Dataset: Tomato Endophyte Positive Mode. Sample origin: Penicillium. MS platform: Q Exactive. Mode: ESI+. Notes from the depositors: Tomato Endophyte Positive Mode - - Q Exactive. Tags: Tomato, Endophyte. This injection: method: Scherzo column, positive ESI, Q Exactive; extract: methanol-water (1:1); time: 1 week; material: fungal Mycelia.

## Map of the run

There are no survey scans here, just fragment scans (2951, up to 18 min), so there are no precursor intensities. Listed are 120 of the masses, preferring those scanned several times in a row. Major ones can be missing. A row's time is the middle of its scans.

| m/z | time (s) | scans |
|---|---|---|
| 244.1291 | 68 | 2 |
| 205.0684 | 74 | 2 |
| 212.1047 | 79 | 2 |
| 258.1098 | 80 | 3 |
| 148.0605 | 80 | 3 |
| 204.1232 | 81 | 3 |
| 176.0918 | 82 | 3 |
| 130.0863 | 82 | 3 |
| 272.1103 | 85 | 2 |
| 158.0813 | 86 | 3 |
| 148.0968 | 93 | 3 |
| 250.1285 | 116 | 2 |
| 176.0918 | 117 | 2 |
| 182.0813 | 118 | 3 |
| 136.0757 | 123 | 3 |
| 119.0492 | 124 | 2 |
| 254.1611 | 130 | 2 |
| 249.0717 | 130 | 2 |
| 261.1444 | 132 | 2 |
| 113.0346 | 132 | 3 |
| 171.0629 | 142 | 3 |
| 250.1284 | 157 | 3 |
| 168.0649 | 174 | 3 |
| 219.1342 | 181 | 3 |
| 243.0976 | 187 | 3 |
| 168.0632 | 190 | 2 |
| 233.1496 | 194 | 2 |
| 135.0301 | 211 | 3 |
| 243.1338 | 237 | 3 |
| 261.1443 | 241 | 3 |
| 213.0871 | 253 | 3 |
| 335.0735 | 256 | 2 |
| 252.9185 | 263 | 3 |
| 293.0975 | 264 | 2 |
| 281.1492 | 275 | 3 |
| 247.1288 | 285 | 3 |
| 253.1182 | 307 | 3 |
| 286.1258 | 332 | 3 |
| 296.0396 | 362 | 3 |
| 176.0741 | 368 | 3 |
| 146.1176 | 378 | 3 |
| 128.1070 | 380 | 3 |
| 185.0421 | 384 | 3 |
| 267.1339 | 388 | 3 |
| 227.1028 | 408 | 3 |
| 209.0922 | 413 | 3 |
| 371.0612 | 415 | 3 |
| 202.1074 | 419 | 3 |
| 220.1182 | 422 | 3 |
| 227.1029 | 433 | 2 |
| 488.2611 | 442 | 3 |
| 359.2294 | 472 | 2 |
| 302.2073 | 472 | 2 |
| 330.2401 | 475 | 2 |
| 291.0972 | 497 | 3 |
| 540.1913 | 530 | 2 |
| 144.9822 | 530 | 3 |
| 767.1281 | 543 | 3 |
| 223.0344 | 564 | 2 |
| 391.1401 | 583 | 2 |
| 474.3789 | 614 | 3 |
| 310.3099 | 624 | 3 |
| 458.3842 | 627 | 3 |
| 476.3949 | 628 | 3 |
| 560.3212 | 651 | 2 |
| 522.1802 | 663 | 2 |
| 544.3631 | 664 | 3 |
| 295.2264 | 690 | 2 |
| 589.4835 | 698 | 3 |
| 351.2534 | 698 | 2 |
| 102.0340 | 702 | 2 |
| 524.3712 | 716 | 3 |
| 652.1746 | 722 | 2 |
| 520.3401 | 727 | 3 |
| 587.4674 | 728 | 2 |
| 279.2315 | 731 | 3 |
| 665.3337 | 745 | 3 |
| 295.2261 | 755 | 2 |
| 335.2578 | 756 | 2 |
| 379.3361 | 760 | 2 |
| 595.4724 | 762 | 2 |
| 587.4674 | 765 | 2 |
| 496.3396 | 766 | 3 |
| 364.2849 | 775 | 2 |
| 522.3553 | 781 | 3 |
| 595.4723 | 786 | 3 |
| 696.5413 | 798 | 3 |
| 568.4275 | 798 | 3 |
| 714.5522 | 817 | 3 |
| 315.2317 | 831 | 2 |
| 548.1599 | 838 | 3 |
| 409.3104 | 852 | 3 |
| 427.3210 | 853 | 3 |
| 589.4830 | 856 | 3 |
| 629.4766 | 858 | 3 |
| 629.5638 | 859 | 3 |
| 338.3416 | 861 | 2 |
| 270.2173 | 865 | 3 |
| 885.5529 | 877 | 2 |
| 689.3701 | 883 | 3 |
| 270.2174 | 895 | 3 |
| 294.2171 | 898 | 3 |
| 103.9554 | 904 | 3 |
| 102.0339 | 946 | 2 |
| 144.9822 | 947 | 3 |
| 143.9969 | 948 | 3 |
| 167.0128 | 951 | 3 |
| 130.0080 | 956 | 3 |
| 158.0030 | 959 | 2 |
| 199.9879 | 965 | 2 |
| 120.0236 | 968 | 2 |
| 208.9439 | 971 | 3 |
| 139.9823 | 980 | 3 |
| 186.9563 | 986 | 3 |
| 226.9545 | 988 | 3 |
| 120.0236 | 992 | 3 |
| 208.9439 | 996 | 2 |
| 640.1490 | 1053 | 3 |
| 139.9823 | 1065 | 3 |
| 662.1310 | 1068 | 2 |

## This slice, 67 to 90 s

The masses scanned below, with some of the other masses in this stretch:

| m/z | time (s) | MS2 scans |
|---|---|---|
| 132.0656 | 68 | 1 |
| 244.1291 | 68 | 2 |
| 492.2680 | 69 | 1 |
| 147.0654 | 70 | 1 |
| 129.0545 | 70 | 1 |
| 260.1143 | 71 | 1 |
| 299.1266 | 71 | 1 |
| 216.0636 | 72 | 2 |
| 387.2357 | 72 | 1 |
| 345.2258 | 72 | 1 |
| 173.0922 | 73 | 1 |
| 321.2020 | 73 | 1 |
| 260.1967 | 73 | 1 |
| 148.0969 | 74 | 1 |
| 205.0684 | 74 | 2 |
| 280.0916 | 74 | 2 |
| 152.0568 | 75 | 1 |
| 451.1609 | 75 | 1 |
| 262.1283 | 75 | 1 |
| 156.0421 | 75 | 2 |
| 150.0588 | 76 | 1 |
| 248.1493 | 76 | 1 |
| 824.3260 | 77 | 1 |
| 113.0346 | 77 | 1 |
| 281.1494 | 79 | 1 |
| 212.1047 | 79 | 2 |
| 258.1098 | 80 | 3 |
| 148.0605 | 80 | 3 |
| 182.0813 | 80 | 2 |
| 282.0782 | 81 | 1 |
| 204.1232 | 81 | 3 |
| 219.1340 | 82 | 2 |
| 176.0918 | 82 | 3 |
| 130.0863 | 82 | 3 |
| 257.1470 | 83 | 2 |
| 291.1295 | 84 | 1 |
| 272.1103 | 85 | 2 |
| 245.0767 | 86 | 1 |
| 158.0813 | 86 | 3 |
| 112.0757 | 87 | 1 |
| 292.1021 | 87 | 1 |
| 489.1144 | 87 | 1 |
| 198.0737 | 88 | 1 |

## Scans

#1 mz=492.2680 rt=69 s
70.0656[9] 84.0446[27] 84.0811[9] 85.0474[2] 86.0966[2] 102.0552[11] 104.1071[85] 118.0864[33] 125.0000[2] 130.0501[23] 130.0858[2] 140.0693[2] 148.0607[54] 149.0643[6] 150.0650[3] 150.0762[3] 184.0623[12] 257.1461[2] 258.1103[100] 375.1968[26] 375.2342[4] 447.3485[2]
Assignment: Fragments with one fitting formula: 148.0607 C5H10NO4+, 130.0501 C5H8NO3+, 118.0864 C5H12NO2+, 104.1071 C5H14NO+, 102.0552 C4H8NO2+, 84.0811 C5H10N+, 84.0446 C4H6NO+, 70.0656 C4H8N+. Commonly read as 104.1071 (choline), 84.0446 (glutamate or glutamine fragment), though other structures fit. No formula scored well. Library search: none.

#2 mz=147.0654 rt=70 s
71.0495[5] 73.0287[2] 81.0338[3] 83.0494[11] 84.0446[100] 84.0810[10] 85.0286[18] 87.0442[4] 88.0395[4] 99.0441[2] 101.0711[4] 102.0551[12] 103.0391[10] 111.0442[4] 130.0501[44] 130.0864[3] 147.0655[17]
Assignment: Ion formula C6H11O4+; adduct and structure open. Some main peaks are unassigned, so the spectrum may be mixed.

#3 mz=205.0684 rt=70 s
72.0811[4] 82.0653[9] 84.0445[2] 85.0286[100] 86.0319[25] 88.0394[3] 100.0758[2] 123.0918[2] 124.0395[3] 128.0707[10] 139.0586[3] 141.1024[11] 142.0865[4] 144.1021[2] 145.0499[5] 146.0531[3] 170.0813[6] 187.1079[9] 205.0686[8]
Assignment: Likely Mannitol, OCC(O)C(O)C(O)C(O)CO or a close isomer (C6H14O6, [M+Na]+). This scan alone may not settle the call.
Peak formulas, by exact mass: m/z 205.0686 precursor; m/z 145.0499 C6H9O4+; m/z 85.0286 C4H5O2+

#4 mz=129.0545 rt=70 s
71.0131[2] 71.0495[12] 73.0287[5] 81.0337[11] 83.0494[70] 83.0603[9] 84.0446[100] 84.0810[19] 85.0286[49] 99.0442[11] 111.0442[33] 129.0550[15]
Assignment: Mass differences fit H2O to 111.0442, CH2O to 99.0442, CH2O2 to 83.0494. Fragments with one fitting formula: 111.0442 C6H7O2+, 99.0442 C5H7O2+, 85.0286 C4H5O2+, 84.0446 C4H6NO+, 83.0603 C4H7N2+, 83.0494 C5H7O+, 81.0337 C5H5O+, 71.0495 C4H7O+. Commonly read as 84.0446 (glutamate or glutamine fragment), though other structures fit. No formula scored well. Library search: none.

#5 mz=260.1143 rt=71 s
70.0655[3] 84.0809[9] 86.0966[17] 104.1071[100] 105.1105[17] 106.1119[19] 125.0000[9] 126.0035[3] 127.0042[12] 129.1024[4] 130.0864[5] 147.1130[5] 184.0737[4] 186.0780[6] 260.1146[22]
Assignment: Fragments with one fitting formula: 104.1071 C5H14NO+, 86.0966 C5H12N+, 84.0809 C5H10N+. Commonly read as 104.1071 (choline), though other structures fit. No formula scored well. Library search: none.

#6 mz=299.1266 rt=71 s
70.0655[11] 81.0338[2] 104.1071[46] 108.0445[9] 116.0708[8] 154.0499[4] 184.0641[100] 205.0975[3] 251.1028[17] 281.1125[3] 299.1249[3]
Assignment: Best ion formula, uncertain: C13H19N2O6+.
Peak formulas, by exact mass: m/z 299.1249 precursor; m/z 251.1028 C12H15N2O4+ (loss of CH4O2); m/z 184.0641 C11H8N2O+•; m/z 154.0499 C7H8NO3+ (loss of C6H11NO3); m/z 116.0708 C5H10NO2+ (loss of C8H9NO4); m/z 108.0445 C6H6NO+ (loss of C7H13NO5); m/z 104.1071 C5H14NO+ (loss of C8H5NO5); m/z 70.0655 C4H8N+

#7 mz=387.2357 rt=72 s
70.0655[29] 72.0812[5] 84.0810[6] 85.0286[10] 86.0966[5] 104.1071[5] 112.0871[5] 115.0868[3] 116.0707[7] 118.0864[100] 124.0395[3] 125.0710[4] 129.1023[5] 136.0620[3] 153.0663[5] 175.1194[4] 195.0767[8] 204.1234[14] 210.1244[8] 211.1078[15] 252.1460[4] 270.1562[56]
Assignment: Fragments with one fitting formula: 129.1023 C6H13N2O+, 118.0864 C5H12NO2+, 116.0707 C5H10NO2+, 86.0966 C5H12N+, 85.0286 C4H5O2+, 84.0810 C5H10N+, 70.0655 C4H8N+. Commonly read as 70.0655 (proline immonium), though other structures fit. Candidate ion formulas, none certain: C16H31N6O5+ 0.11. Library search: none.

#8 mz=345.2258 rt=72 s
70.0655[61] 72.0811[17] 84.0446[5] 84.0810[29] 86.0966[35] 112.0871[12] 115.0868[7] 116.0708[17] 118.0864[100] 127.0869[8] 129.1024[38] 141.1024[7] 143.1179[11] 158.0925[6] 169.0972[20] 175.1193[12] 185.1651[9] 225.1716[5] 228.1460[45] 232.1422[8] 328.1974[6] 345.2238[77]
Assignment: Likely formula C14H28N6O4 ([M+H]+, ion C14H29N6O4+).
Structure candidates for C14H28N6O4 [M+H]+, most likely first: 0.07 Gly-Arg-Leu, CC(C)CC(NC(=O)C(CCCN=C(N)N)NC(=O)CN)C(=O)O; 0.05 Gly-Arg-Ile, CCC(C)C(NC(=O)C(CCCN=C(N)N)NC(=O)CN)C(=O)O; 0.88 none of these
Peak formulas, by exact mass: m/z 345.2238 precursor; m/z 328.1974 C14H26N5O4+ (loss of NH3); m/z 228.1460 C9H18N5O2+ (loss of C5H11NO2); m/z 225.1716 C11H21N4O+ (loss of C3H8N2O3); m/z 185.1651 C10H21N2O+ (loss of C4H8N4O3); m/z 175.1193 C6H15N4O2+ (loss of C8H14N2O2); m/z 169.0972 C8H13N2O2+ (loss of C6H16N4O2); m/z 158.0925 C6H12N3O2+ (loss of C8H17N3O2); m/z 143.1179 C7H15N2O+; m/z 141.1024 C7H13N2O+; m/z 129.1024 C6H13N2O+; m/z 127.0869 C6H11N2O+; m/z 118.0864 C5H12NO2+; m/z 116.0708 C5H10NO2+; m/z 115.0868 C5H11N2O+; m/z 112.0871 C5H10N3+; m/z 86.0966 C5H12N+; m/z 84.0810 C5H10N+; m/z 84.0446 C4H6NO+; m/z 72.0811 C4H10N+; m/z 70.0655 C4H8N+

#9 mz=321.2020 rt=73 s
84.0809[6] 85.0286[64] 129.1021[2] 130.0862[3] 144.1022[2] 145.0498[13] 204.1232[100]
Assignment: Best ion formula, uncertain: C14H29N2O6+.
Peak formulas, by exact mass: m/z 204.1232 C9H18NO4+ (loss of C5H11NO2); m/z 145.0498 C6H9O4+ (loss of C8H20N2O2); m/z 85.0286 C4H5O2+; m/z 84.0809 C5H10N+

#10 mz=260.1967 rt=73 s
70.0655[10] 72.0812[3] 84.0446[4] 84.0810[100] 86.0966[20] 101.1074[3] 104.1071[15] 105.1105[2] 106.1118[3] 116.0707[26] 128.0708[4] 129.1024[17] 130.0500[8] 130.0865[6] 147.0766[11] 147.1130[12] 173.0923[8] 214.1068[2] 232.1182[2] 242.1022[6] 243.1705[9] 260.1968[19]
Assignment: Likely formula C12H25N3O3 ([M+H]+, ion C12H26N3O3+).
Structure candidates for C12H25N3O3 [M+H]+, most likely first: 0.09 Lysyl-Isoleucine, CCC(C)C(NC(=O)C(N)CCCCN)C(=O)O; 0.05 isoleucyl-lysine, CCC(C)C(N)C(=O)NC(CCCCN)C(=O)O; 0.05 H-Lys-Leu-OH, CC(C)CC(NC(=O)C(N)CCCCN)C(=O)O; 0.03 6-amino-2-(2-aminohexanoylamino)hexanoic acid, CCCCC(N)C(=O)NC(CCCCN)C(=O)O; 0.78 none of these
Peak formulas, by exact mass: m/z 260.1968 precursor; m/z 243.1705 C12H23N2O3+ (loss of NH3); m/z 173.0923 C7H13N2O3+ (loss of C5H13N); m/z 147.1130 C6H15N2O2+ (loss of C6H11NO); m/z 147.0766 C5H11N2O3+ (loss of C7H15N); m/z 130.0865 C6H12NO2+ (loss of C6H14N2O); m/z 130.0500 C5H8NO3+ (loss of C7H18N2); m/z 129.1024 C6H13N2O+ (loss of C6H13NO2); m/z 116.0707 C5H10NO2+ (loss of C7H16N2O); m/z 104.1071 C5H14NO+ (loss of C7H12N2O2); m/z 86.0966 C5H12N+ (loss of C7H14N2O3); m/z 84.0810 C5H10N+ (loss of C7H16N2O3); m/z 70.0655 C4H8N+ (loss of C8H18N2O3)

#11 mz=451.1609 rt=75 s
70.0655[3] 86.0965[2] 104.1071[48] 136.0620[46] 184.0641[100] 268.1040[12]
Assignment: Fragments with one fitting formula: 136.0620 C5H6N5+, 104.1071 C5H14NO+. Commonly read as 136.0620 (protonated adenine), 104.1071 (choline), though other structures fit. No formula scored well. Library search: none.

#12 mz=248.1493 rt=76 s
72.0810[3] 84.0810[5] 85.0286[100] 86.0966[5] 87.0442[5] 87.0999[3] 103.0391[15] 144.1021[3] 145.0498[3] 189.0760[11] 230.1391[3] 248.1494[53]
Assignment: Lipid: CAR 4:0;O (C11H21NO5, [M+H]+).
Peak formulas, by exact mass: m/z 248.1494 precursor; m/z 189.0760 C8H13O5+ (loss of C3H9N); m/z 103.0391 C4H7O3+ (loss of C7H15NO2); m/z 87.0442 C4H7O2+ (loss of C7H15NO3); m/z 86.0966 C5H12N+ (loss of C6H10O5); m/z 85.0286 C4H5O2+ (loss of C7H17NO3); m/z 84.0810 C5H10N+ (loss of C6H12O5)

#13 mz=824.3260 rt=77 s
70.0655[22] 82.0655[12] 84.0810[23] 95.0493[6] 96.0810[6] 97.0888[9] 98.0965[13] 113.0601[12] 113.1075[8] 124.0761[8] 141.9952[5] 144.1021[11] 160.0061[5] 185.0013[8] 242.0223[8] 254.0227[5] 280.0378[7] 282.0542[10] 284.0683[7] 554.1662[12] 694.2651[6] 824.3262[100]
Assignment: Fragments with one fitting formula: 144.1021 C7H14NO2+, 124.0761 C7H10NO+, 113.1075 C6H13N2+, 113.0601 C6H9O2+, 98.0965 C6H12N+, 96.0810 C6H10N+, 95.0493 C6H7O+, 84.0810 C5H10N+, 82.0655 C5H8N+, 70.0655 C4H8N+. Commonly read as 84.0810 (lysine or pipecolate immonium), 70.0655 (proline immonium), though other structures fit. No formula scored well. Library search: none.

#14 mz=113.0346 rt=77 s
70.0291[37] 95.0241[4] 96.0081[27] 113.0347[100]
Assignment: Tentatively Uracil, O=c1cc[nH]c(=O)[nH]1 (C4H4N2O2, [M+H]+).
Structure candidates for C4H4N2O2 [M+H]+, most likely first: 0.62 Uracil, O=c1cc[nH]c(=O)[nH]1; 0.38 none of these
Peak formulas, by exact mass: m/z 113.0347 precursor; m/z 96.0081 C4H2NO2+ (loss of NH3); m/z 95.0241 C4H3N2O+ (loss of H2O); m/z 70.0291 C3H4NO+ (loss of HNCO)

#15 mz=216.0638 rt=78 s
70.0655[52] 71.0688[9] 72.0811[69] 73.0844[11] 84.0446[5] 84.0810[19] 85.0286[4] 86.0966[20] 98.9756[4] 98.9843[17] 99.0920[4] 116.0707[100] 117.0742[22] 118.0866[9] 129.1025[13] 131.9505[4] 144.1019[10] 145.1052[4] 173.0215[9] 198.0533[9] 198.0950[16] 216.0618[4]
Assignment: Tentatively glycerol-3-phosphoethanolamine, NCCOP(=O)(O)OCC(O)CO (C5H14NO6P, [M+H]+). The call may need more than this one scan.
Structure candidates for C5H14NO6P [M+H]+, most likely first: 0.53 glycerol-3-phosphoethanolamine, NCCOP(=O)(O)OCC(O)CO; 0.47 none of these
Peak formulas, by exact mass: m/z 216.0618 precursor; m/z 198.0533 C5H13NO5P+ (loss of H2O); m/z 173.0215 C3H10O6P+ (loss of C2H5N); m/z 118.0866 C5H12NO2+ (loss of H3PO4); m/z 116.0707 C5H10NO2+; m/z 98.9843 H4O4P+ (loss of C5H11NO2); m/z 86.0966 C5H12N+ (loss of H3O6P); m/z 84.0810 C5H10N+; m/z 84.0446 C4H6NO+; m/z 72.0811 C4H10N+ (loss of CH5O6P); m/z 70.0655 C4H8N+

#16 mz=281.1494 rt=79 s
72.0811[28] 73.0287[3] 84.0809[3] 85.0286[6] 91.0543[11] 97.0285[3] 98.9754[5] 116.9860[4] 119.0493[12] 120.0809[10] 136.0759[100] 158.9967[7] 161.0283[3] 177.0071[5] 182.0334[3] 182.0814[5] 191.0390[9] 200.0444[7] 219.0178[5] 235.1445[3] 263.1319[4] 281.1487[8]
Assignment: [M+H]+ of C14H20N2O4; a weak lead is Val-Tyr, CC(C)C(N)C(=O)NC(Cc1ccc(O)cc1)C(=O)O or something close to it.
Structure candidates for C14H20N2O4 [M+H]+, most likely first: 0.21 Val-Tyr, CC(C)C(N)C(=O)NC(Cc1ccc(O)cc1)C(=O)O; 0.05 Tyrosyl-Valine, CC(C)C(NC(=O)C(N)Cc1ccc(O)cc1)C(=O)O; 0.74 none of these
Peak formulas, by exact mass: m/z 281.1487 precursor; m/z 182.0814 C9H12NO3+ (loss of C5H9NO); m/z 136.0759 C8H10NO+ (loss of C6H11NO3); m/z 120.0809 C8H10N+ (loss of C6H11NO4); m/z 119.0493 C8H7O+ (loss of C6H14N2O3); m/z 91.0543 C7H7+ (loss of C7H14N2O4); m/z 85.0286 C4H5O2+ (loss of C10H16N2O2); m/z 72.0811 C4H10N+

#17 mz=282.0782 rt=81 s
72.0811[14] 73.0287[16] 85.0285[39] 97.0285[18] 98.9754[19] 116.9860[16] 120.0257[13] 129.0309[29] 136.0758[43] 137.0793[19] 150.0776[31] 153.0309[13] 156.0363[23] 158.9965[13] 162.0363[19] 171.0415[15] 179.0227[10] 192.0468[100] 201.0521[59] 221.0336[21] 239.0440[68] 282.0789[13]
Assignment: Mass differences fit C6H10O5 to 120.0257. Fragments with one fitting formula: 150.0776 C6H8N5+, 136.0758 C8H10NO+, 97.0285 C5H5O2+, 85.0285 C4H5O2+, 73.0287 C3H5O2+, 72.0811 C4H10N+. Commonly read as 136.0758 (tyrosine immonium), though other structures fit. No formula scored well. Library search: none.

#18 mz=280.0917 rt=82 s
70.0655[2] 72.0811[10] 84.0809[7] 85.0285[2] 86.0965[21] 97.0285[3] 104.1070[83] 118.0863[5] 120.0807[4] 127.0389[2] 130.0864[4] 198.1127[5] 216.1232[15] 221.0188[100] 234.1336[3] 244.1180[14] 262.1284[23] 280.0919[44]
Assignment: Tentatively Glycero-3-phosphocholine, C[N+](C)(C)CCOP(=O)([O-])OCC(O)CO (C8H20NO6P, [M+Na]+).
Structure candidates for C8H20NO6P [M+Na]+, most likely first: 0.66 Glycero-3-phosphocholine, C[N+](C)(C)CCOP(=O)([O-])OCC(O)CO; 0.08 beta-glycerylphosphocholine, C[N+](C)(C)CCOP(=O)([O-])OC(CO)CO; 0.26 none of these
Peak formulas, by exact mass: m/z 280.0919 precursor; m/z 221.0188 C5H11NaO6P+ (loss of C3H9N); m/z 118.0863 C5H12NO2+ (loss of C3H8NaO4P); m/z 104.1070 C5H14NO+ (loss of C3H6NaO5P); m/z 86.0965 C5H12N+ (loss of C3H8NaO6P); m/z 84.0809 C5H10N+; m/z 72.0811 C4H10N+

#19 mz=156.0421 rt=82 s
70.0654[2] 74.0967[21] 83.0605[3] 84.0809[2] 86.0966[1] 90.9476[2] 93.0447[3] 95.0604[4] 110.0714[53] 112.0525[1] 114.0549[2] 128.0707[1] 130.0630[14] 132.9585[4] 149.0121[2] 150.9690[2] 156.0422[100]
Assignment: Fragments with one fitting formula: 93.0447 C5H5N2+. No formula scored well. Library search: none.

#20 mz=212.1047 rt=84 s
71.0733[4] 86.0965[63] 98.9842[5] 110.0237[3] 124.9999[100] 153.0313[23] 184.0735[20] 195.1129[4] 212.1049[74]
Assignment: [M]+ of C7H19NO4P, probably 2-[ethoxy(hydroxy)phosphoryl]oxyethyl-trimethylazanium, CCOP(=O)(O)OCC[N+](C)(C)C.
Structure candidates for C7H19NO4P [M]+, most likely first: 0.77 2-[ethoxy(hydroxy)phosphoryl]oxyethyl-trimethylazanium, CCOP(=O)(O)OCC[N+](C)(C)C; 0.23 none of these
Peak formulas, by exact mass: m/z 212.1049 precursor; m/z 184.0735 C5H15NO4P+ phosphocholine head group; m/z 153.0313 C4H10O4P+ (loss of C3H9N); m/z 124.9999 C2H6O4P+ (loss of C5H13N); m/z 98.9842 H4O4P+ (loss of C7H15N); m/z 86.0965 C5H12N+ (loss of C2H7O4P)

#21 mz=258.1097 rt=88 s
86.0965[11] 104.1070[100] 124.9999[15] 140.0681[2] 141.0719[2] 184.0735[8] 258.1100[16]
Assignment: Fragments with one fitting formula: 104.1070 C5H14NO+, 86.0965 C5H12N+. Commonly read as 104.1070 (choline), though other structures fit. Candidate ion formulas, none certain: C8H21NO6P+ 0.48; C10H21KNO4+ 0.11. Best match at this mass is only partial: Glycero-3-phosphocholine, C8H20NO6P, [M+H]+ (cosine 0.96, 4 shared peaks).

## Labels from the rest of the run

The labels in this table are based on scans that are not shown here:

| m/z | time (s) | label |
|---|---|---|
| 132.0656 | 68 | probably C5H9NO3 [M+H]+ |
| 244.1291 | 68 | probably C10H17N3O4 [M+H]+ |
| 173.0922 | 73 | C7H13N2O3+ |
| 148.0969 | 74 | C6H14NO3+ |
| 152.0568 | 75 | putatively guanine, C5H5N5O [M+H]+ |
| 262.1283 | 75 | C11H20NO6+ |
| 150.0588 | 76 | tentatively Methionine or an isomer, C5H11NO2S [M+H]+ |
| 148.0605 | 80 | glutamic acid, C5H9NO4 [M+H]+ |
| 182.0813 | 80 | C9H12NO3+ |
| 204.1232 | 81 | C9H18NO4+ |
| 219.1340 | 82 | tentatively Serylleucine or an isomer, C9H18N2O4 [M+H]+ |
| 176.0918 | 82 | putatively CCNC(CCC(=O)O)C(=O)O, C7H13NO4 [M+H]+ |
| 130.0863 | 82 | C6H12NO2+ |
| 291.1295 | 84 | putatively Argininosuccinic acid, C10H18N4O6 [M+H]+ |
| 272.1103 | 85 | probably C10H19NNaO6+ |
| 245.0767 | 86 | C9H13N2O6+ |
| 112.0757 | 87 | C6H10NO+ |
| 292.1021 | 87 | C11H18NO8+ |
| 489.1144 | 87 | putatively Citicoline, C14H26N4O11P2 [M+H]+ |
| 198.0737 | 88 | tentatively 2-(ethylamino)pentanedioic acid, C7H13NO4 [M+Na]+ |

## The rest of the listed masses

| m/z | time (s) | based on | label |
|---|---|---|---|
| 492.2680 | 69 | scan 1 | no label |
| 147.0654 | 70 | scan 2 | probably C6H11O4+ (the spectrum may be mixed) |
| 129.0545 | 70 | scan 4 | no label |
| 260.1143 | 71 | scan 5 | no label |
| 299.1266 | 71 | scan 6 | tentatively C13H19N2O6+ |
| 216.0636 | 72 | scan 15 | tentatively glycerol-3-phosphoethanolamine, C5H14NO6P [M+H]+ |
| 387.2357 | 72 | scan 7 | no label |
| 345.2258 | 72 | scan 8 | probably C14H28N6O4 [M+H]+ |
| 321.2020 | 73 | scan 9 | tentatively C14H29N2O6+ |
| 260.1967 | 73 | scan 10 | probably C12H25N3O3 [M+H]+ |
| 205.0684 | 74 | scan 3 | likely Mannitol or an isomer, C6H14O6 [M+Na]+ |
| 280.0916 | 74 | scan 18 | tentatively Glycero-3-phosphocholine, C8H20NO6P [M+Na]+ |
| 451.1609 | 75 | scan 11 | no label |
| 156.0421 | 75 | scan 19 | no label |
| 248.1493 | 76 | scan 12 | CAR 4:0;O, C11H21NO5 [M+H]+ |
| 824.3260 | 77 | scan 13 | no label |
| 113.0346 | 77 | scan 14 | tentatively Uracil, C4H4N2O2 [M+H]+ |
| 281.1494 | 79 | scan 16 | tentatively Val-Tyr or an isomer, C14H20N2O4 [M+H]+ |
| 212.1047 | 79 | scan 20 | likely 2-[ethoxy(hydroxy)phosphoryl]oxyethyl-trimethylazanium, C7H19NO4P [M]+ |
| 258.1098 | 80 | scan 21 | no label |
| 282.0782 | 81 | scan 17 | no label |
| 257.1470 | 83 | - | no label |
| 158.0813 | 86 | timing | probably [M+H-H2O]+ of the molecule that gives 176.0918 (putatively CCNC(CCC(=O)O)C(=O)O) |

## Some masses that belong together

- At 82 s, 2 masses probably come from one molecule, putatively CCNC(CCC(=O)O)C(=O)O (C7H13NO4): 176.0918 [M+H]+ and 158.0813 [M+H-H2O]+.